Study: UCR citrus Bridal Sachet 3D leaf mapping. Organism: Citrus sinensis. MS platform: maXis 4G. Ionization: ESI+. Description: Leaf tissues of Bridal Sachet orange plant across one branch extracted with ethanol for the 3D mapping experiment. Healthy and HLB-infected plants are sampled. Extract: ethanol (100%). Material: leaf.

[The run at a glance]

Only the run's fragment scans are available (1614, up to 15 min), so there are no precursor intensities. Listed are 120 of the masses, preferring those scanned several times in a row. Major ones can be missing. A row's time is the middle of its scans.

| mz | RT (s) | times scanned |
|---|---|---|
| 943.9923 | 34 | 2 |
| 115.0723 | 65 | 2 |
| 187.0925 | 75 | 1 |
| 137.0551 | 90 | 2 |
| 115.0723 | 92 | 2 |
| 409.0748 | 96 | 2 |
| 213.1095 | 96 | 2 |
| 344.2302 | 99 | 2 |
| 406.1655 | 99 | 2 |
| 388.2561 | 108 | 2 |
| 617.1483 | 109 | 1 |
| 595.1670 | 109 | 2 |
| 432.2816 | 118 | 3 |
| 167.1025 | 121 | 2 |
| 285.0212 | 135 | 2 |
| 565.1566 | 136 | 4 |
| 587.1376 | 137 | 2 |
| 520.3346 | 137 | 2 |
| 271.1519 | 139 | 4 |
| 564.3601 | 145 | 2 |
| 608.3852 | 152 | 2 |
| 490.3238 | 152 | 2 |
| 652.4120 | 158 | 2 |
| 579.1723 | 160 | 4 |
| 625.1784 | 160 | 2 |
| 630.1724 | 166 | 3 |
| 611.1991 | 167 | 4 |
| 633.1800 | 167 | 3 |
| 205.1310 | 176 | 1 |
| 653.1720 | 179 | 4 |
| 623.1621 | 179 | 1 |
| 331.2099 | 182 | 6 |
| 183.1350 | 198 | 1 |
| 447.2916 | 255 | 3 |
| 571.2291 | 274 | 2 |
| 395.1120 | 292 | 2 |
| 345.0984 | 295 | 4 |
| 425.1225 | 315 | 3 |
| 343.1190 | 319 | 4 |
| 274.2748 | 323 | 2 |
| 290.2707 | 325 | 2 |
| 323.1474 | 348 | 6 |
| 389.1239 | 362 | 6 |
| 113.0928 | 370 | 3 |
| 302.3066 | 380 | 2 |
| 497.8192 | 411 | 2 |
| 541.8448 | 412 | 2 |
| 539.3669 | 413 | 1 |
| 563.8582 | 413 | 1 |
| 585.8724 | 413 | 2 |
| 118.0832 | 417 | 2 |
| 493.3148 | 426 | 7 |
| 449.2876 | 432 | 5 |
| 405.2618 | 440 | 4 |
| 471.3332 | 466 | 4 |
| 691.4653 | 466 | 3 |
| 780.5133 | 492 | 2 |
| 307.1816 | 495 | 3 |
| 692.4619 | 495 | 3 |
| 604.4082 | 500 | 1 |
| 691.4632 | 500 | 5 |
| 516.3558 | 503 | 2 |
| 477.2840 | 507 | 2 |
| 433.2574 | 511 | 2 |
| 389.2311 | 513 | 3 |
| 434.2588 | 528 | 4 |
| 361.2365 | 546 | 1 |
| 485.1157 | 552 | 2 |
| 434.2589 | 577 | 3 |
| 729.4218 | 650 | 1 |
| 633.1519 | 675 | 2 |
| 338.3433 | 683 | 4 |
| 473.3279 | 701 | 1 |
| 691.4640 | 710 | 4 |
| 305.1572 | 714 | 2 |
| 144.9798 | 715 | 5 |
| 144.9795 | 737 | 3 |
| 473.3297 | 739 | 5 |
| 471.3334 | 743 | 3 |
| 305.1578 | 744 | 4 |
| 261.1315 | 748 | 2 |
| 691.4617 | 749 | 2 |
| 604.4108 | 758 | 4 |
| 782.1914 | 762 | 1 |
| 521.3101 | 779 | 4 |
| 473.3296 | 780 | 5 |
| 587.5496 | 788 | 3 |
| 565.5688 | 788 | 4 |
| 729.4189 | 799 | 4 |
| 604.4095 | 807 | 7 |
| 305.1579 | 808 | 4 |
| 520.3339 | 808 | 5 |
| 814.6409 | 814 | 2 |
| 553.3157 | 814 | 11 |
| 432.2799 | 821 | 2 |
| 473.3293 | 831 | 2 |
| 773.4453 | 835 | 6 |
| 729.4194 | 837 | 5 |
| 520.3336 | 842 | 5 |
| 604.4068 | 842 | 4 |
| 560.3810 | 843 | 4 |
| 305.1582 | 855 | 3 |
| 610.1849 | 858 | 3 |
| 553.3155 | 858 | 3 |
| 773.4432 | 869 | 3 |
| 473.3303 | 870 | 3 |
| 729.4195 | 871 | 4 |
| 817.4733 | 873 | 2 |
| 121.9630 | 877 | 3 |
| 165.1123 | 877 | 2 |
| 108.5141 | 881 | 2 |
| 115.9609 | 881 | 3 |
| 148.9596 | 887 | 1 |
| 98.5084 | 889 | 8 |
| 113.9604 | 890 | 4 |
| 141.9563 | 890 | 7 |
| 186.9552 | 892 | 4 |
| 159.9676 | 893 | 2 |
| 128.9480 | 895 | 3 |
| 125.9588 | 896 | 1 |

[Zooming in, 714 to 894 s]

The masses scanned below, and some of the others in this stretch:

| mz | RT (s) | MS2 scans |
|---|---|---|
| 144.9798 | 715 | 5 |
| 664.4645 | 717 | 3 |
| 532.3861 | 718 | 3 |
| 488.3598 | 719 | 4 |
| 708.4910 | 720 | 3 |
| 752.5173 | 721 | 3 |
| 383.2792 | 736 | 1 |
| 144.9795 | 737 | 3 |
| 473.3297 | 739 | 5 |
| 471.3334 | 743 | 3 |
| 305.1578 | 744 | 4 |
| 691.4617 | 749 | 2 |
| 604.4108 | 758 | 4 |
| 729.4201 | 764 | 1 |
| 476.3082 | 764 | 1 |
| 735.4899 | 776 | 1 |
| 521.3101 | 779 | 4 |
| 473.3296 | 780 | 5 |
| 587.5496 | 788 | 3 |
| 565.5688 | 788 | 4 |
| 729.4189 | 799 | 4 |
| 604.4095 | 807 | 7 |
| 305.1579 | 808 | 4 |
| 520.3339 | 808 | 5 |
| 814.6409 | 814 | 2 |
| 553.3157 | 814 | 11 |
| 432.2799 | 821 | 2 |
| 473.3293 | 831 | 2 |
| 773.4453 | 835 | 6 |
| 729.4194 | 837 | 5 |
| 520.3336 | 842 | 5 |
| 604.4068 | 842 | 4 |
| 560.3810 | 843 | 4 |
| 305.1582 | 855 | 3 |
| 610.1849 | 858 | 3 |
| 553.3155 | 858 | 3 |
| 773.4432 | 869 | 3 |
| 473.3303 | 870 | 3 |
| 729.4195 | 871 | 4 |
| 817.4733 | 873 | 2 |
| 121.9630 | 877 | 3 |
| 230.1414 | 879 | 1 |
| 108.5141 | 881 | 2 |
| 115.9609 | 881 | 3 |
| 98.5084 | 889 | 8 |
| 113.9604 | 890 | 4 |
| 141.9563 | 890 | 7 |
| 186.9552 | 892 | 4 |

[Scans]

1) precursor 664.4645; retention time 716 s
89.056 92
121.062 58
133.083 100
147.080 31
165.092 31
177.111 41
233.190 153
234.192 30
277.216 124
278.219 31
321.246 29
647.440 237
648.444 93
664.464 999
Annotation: Tentatively Oxtoxynol-10, CC(C)(C)CC(C)(C)c1ccc(OCCOCCOCCOCCOCCOCCOCCOCCOCCOCCO)cc1 (C34H62O11, [M+NH4]+). Estimated probability 0.59. Class: Benzene and substituted derivatives.
Possible structures for C34H62O11 [M+NH4]+ (probability):
  Oxtoxynol-10, CC(C)(C)CC(C)(C)c1ccc(OCCOCCOCCOCCOCCOCCOCCOCCOCCOCCO)cc1, p=59%
  CCCCCCCCc1ccc(OCCOCCOCCOCCOCCOCCOCCOCCOCCOCCO)cc1, p=10%
  CCCCCC(C)(C)c1ccc(OCCOCCOCCOCCOCCOCCOCCOCCOCCOCCO)cc1, p=4%
  none of these, p=27%
Fragment ions:
  664.464 C34H66NO11+ (precursor)
  647.440 C34H63O11+
  277.216 C18H29O2+
  165.092 C10H13O2+
  147.080 C10H11O+

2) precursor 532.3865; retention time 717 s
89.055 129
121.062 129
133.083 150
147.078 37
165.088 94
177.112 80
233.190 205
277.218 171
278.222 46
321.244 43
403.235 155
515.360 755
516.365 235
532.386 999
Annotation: [M+NH4]+ of C28H50O8, probably CC(C)(C)CC(C)(C)c1ccc(OCCOCCOCCOCCOCCOCCOCCO)cc1.

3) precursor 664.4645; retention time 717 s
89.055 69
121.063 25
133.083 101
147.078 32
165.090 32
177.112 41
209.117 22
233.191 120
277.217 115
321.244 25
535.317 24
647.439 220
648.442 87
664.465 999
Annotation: Tentatively Oxtoxynol-10, CC(C)(C)CC(C)(C)c1ccc(OCCOCCOCCOCCOCCOCCOCCOCCOCCOCCO)cc1 (C34H62O11, [M+NH4]+). Estimated probability 0.60. Class: Benzene and substituted derivatives.
Possible structures for C34H62O11 [M+NH4]+ (probability):
  Oxtoxynol-10, CC(C)(C)CC(C)(C)c1ccc(OCCOCCOCCOCCOCCOCCOCCOCCOCCOCCO)cc1, p=60%
  CCCCCCCCc1ccc(OCCOCCOCCOCCOCCOCCOCCOCCOCCOCCO)cc1, p=10%
  CCCCCC(C)(C)c1ccc(OCCOCCOCCOCCOCCOCCOCCOCCOCCOCCO)cc1, p=4%
  none of these, p=26%
Fragment ions:
  664.465 C34H66NO11+ (precursor)
  647.439 C34H63O11+
  277.217 C18H29O2+
  209.117 C12H17O3+
  165.090 C10H13O2+

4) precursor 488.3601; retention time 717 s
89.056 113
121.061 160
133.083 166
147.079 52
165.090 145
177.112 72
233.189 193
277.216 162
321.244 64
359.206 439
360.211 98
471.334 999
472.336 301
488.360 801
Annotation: [M+NH4]+ of C26H46O7, probably CC(C)(C)CC(C)(C)c1ccc(OCCOCCOCCOCCOCCOCCO)cc1. Estimated probability 0.76. Class: Benzene and substituted derivatives.
Possible structures for C26H46O7 [M+NH4]+ (probability):
  CC(C)(C)CC(C)(C)c1ccc(OCCOCCOCCOCCOCCOCCO)cc1, p=76%
  none of these, p=24%
Fragment ions:
  488.360 C26H50NO7+ (precursor)
  471.334 C26H47O7+
  359.206 C18H31O7+ (*c1ccc(OCCOCCOCCOCCOCCOCCO)cc1)
  165.090 C10H13O2+
  147.079 C10H11O+

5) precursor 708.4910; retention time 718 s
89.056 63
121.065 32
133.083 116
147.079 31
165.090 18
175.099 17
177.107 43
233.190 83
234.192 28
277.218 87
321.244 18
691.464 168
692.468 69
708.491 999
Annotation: Tentatively Octoxynol-11, CC(C)(C)CC(C)(C)c1ccc(OCCOCCOCCOCCOCCOCCOCCOCCOCCOCCOCCO)cc1 (C36H66O12, [M+NH4]+). Estimated probability 0.50.
Possible structures for C36H66O12 [M+NH4]+ (probability):
  Octoxynol-11, CC(C)(C)CC(C)(C)c1ccc(OCCOCCOCCOCCOCCOCCOCCOCCOCCOCCOCCO)cc1, p=50%
  CCCCCCCCc1ccc(OCCOCCOCCOCCOCCOCCOCCOCCOCCOCCOCCO)cc1, p=11%
  none of these, p=39%
Fragment ions:
  708.491 C36H70NO12+ (precursor)
  691.464 C36H67O12+
  277.218 C18H29O2+
  165.090 C10H13O2+
  147.079 C10H11O+

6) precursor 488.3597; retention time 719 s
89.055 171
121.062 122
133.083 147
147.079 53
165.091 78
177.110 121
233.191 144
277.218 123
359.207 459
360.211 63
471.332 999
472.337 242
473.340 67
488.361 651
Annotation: [M+NH4]+ of C26H46O7, probably CC(C)(C)CC(C)(C)c1ccc(OCCOCCOCCOCCOCCOCCO)cc1. Estimated probability 0.75. Class: Benzene and substituted derivatives.
Possible structures for C26H46O7 [M+NH4]+ (probability):
  CC(C)(C)CC(C)(C)c1ccc(OCCOCCOCCOCCOCCOCCO)cc1, p=75%
  none of these, p=25%
Fragment ions:
  488.361 C26H50NO7+ (precursor)
  471.332 C26H47O7+
  359.207 C18H31O7+ (*c1ccc(OCCOCCOCCOCCOCCOCCO)cc1)
  165.091 C10H13O2+
  147.079 C10H11O+

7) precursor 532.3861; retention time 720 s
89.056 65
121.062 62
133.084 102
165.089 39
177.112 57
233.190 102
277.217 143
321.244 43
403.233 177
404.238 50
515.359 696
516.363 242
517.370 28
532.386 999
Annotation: [M+NH4]+ of C28H50O8, probably CC(C)(C)CC(C)(C)c1ccc(OCCOCCOCCOCCOCCOCCOCCO)cc1. Estimated probability 0.76. Class: Benzene and substituted derivatives.
Possible structures for C28H50O8 [M+NH4]+ (probability):
  CC(C)(C)CC(C)(C)c1ccc(OCCOCCOCCOCCOCCOCCOCCO)cc1, p=76%
  CCCCCC(C)(C)c1ccc(OCCOCCOCCOCCOCCOCCOCCO)cc1, p=4%
  none of these, p=20%
Fragment ions:
  532.386 C28H54NO8+ (precursor)
  515.359 C28H51O8+
  403.233 C20H35O8+ (*c1ccc(OCCOCCOCCOCCOCCOCCOCCO)cc1)
  277.217 C18H29O2+ (*CCOCCOc1ccc(C(C)(C)CC(C)(C)C)cc1)

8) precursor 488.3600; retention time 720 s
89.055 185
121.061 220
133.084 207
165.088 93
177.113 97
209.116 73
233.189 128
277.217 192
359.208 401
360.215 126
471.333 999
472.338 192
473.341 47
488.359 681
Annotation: Ion formula probably C26H50NO7+. Estimated probability 0.51.
Fragment ions:
  488.359 C26H50NO7+ (precursor)
  471.333 C26H47O7+
  359.208 C18H31O7+
  209.116 C12H17O3+

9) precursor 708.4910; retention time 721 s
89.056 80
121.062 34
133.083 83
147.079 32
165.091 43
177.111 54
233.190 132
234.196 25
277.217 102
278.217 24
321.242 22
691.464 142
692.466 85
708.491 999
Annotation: Tentatively Octoxynol-11, CC(C)(C)CC(C)(C)c1ccc(OCCOCCOCCOCCOCCOCCOCCOCCOCCOCCOCCO)cc1 (C36H66O12, [M+NH4]+). Estimated probability 0.50.
Possible structures for C36H66O12 [M+NH4]+ (probability):
  Octoxynol-11, CC(C)(C)CC(C)(C)c1ccc(OCCOCCOCCOCCOCCOCCOCCOCCOCCOCCOCCO)cc1, p=50%
  CCCCCCCCc1ccc(OCCOCCOCCOCCOCCOCCOCCOCCOCCOCCOCCO)cc1, p=11%
  none of these, p=39%
Fragment ions:
  708.491 C36H70NO12+ (precursor)
  691.464 C36H67O12+
  321.242 C20H33O3+
  277.217 C18H29O2+
  165.091 C10H13O2+
  147.079 C10H11O+

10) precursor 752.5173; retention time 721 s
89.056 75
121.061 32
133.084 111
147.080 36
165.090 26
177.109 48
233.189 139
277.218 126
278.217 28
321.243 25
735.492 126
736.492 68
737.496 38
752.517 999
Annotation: [M+NH4]+ of C38H70O13; a weak lead is CC(C)(C)CC(C)(C)c1ccc(OCCOCCOCCOCCOCCOCCOCCOCCOCCOCCOCCOCCO)cc1 or something close to it. Estimated probability 0.52.
Possible structures for C38H70O13 [M+NH4]+ (probability):
  CC(C)(C)CC(C)(C)c1ccc(OCCOCCOCCOCCOCCOCCOCCOCCOCCOCCOCCOCCO)cc1, p=47%
  CCCCCCCCc1ccc(OCCOCCOCCOCCOCCOCCOCCOCCOCCOCCOCCOCCO)cc1, p=12%
  none of these, p=41%
Fragment ions:
  752.517 C38H74NO13+ (precursor)
  735.492 C38H71O13+
  321.243 C20H33O3+
  277.218 C18H29O2+
  165.090 C10H13O2+
  147.080 C10H11O+

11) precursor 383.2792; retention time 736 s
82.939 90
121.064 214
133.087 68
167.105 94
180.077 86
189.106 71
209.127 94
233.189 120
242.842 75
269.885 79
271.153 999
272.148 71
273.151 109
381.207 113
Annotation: Tentatively Triton X-45(n=4), CC(C)(C)CC(C)(C)c1ccc(OCCOCCOCCOCCO)cc1 (C22H38O5, [M+H]+). Estimated probability 0.61. Class: Benzene and substituted derivatives. This scan alone may not settle the call.
Possible structures for C22H38O5 [M+H]+ (probability):
  Triton X-45(n=4), CC(C)(C)CC(C)(C)c1ccc(OCCOCCOCCOCCO)cc1, p=61%
  none of these, p=39%
Fragment ions:
  271.153 C14H23O5+
  167.105 C10H15O2+

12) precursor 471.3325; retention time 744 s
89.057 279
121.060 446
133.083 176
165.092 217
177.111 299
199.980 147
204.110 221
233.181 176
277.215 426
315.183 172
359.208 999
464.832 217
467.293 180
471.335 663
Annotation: Ion formula probably C26H47O7+. This scan alone may not settle the call. Some main peaks are unassigned, so the spectrum may be mixed.

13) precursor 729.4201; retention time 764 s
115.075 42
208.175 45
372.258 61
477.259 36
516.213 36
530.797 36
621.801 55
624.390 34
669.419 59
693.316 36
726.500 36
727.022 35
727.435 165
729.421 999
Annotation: Ion formula probably C39H62NaO11+. This scan alone may not settle the call.

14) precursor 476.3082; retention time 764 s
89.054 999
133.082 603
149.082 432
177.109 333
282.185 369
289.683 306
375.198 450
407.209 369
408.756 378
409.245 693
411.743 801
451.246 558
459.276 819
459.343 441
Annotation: Ion formula probably C20H46NO11+. This scan alone may not settle the call. Some main peaks are unassigned, so the spectrum may be mixed.

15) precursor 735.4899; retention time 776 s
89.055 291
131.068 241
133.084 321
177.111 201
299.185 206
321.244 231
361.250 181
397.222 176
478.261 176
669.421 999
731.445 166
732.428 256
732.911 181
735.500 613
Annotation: Ion formula probably C38H71O13+. This ion alone may not settle the call.

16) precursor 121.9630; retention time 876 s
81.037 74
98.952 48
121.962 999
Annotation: Likely inorganic or metal-containing ion. This scan alone may not settle the call. Estimated probability 0.77.

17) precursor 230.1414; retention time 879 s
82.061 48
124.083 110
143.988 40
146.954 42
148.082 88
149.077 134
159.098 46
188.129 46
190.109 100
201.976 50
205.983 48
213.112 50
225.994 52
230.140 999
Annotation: Ion formula C12H16N5+; adduct and structure open. This scan alone may not settle the call.

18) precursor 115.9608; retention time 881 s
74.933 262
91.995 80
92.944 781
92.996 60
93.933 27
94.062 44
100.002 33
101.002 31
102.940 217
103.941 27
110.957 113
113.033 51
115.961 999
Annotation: Likely inorganic or metal-containing ion. Estimated probability 0.80.

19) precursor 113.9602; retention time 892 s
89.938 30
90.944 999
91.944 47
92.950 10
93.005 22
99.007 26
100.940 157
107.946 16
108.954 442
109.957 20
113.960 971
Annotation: Likely inorganic or metal-containing ion. Estimated probability 0.80.

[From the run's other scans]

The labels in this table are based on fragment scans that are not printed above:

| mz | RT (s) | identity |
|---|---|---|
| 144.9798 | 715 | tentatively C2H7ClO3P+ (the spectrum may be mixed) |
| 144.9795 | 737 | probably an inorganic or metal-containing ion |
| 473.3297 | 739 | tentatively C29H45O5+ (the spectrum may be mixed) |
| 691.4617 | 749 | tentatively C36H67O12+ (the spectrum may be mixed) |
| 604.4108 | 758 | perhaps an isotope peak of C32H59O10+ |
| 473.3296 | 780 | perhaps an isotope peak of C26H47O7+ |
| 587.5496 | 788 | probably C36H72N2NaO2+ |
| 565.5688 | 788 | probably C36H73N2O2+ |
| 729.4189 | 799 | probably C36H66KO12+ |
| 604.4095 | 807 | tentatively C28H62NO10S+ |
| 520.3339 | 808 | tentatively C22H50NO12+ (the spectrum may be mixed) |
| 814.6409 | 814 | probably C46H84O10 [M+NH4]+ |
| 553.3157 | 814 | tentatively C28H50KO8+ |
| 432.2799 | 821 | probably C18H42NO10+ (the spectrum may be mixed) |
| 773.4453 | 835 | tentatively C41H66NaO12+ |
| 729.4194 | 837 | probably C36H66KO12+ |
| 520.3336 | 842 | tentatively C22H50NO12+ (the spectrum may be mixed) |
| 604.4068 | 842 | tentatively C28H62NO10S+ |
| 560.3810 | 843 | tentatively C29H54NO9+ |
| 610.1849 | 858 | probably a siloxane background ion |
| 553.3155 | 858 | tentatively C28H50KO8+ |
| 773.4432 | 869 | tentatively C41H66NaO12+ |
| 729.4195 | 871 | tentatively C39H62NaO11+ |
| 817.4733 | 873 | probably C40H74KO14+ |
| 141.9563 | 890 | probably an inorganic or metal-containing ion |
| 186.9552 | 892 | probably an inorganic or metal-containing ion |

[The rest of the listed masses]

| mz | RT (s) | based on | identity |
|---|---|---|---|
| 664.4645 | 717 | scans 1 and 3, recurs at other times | tentatively Oxtoxynol-10, C34H62O11 [M+NH4]+, usually a lab contaminant (perhaps background, or a peak's tail) |
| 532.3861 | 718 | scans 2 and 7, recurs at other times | likely CC(C)(C)CC(C)(C)c1ccc(OCCOCCOCCOCCOCCOCCOCCO)cc1, C28H50O8 [M+NH4]+, usually a lab contaminant (perhaps background, or a peak's tail) |
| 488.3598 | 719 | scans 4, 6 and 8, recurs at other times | likely CC(C)(C)CC(C)(C)c1ccc(OCCOCCOCCOCCOCCOCCO)cc1, C26H46O7 [M+NH4]+, usually a lab contaminant (perhaps background, or a peak's tail) |
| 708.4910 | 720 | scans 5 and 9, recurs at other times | tentatively Octoxynol-11, C36H66O12 [M+NH4]+, usually a lab contaminant (perhaps background, or a peak's tail) |
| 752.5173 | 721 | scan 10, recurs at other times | tentatively CC(C)(C)CC(C)(C)c1ccc(OCCOCCOCCOCCOCCOCCOCCOCCOCCOCCOCCOCCO)cc1 or an isomer, C38H70O13 [M+NH4]+, usually a lab contaminant (perhaps background, or a peak's tail) |
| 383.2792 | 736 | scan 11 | tentatively Triton X-45(n=4), C22H38O5 [M+H]+, usually a lab contaminant |
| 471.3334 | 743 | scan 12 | tentatively C26H47O7+ (the spectrum may be mixed) |
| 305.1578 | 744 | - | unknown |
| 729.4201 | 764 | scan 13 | tentatively C39H62NaO11+ |
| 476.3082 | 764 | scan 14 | tentatively C20H46NO11+ (the spectrum may be mixed) |
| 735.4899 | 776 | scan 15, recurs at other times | tentatively C38H71O13+ (perhaps background, or a peak's tail) |
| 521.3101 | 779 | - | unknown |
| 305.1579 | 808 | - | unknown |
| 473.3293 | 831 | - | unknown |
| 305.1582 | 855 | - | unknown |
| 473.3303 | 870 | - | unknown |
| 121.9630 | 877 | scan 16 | probably an inorganic or metal-containing ion |
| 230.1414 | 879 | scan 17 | probably C12H16N5+ |
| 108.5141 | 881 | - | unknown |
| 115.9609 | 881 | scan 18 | probably an inorganic or metal-containing ion |
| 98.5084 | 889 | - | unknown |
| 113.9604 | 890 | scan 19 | probably an inorganic or metal-containing ion |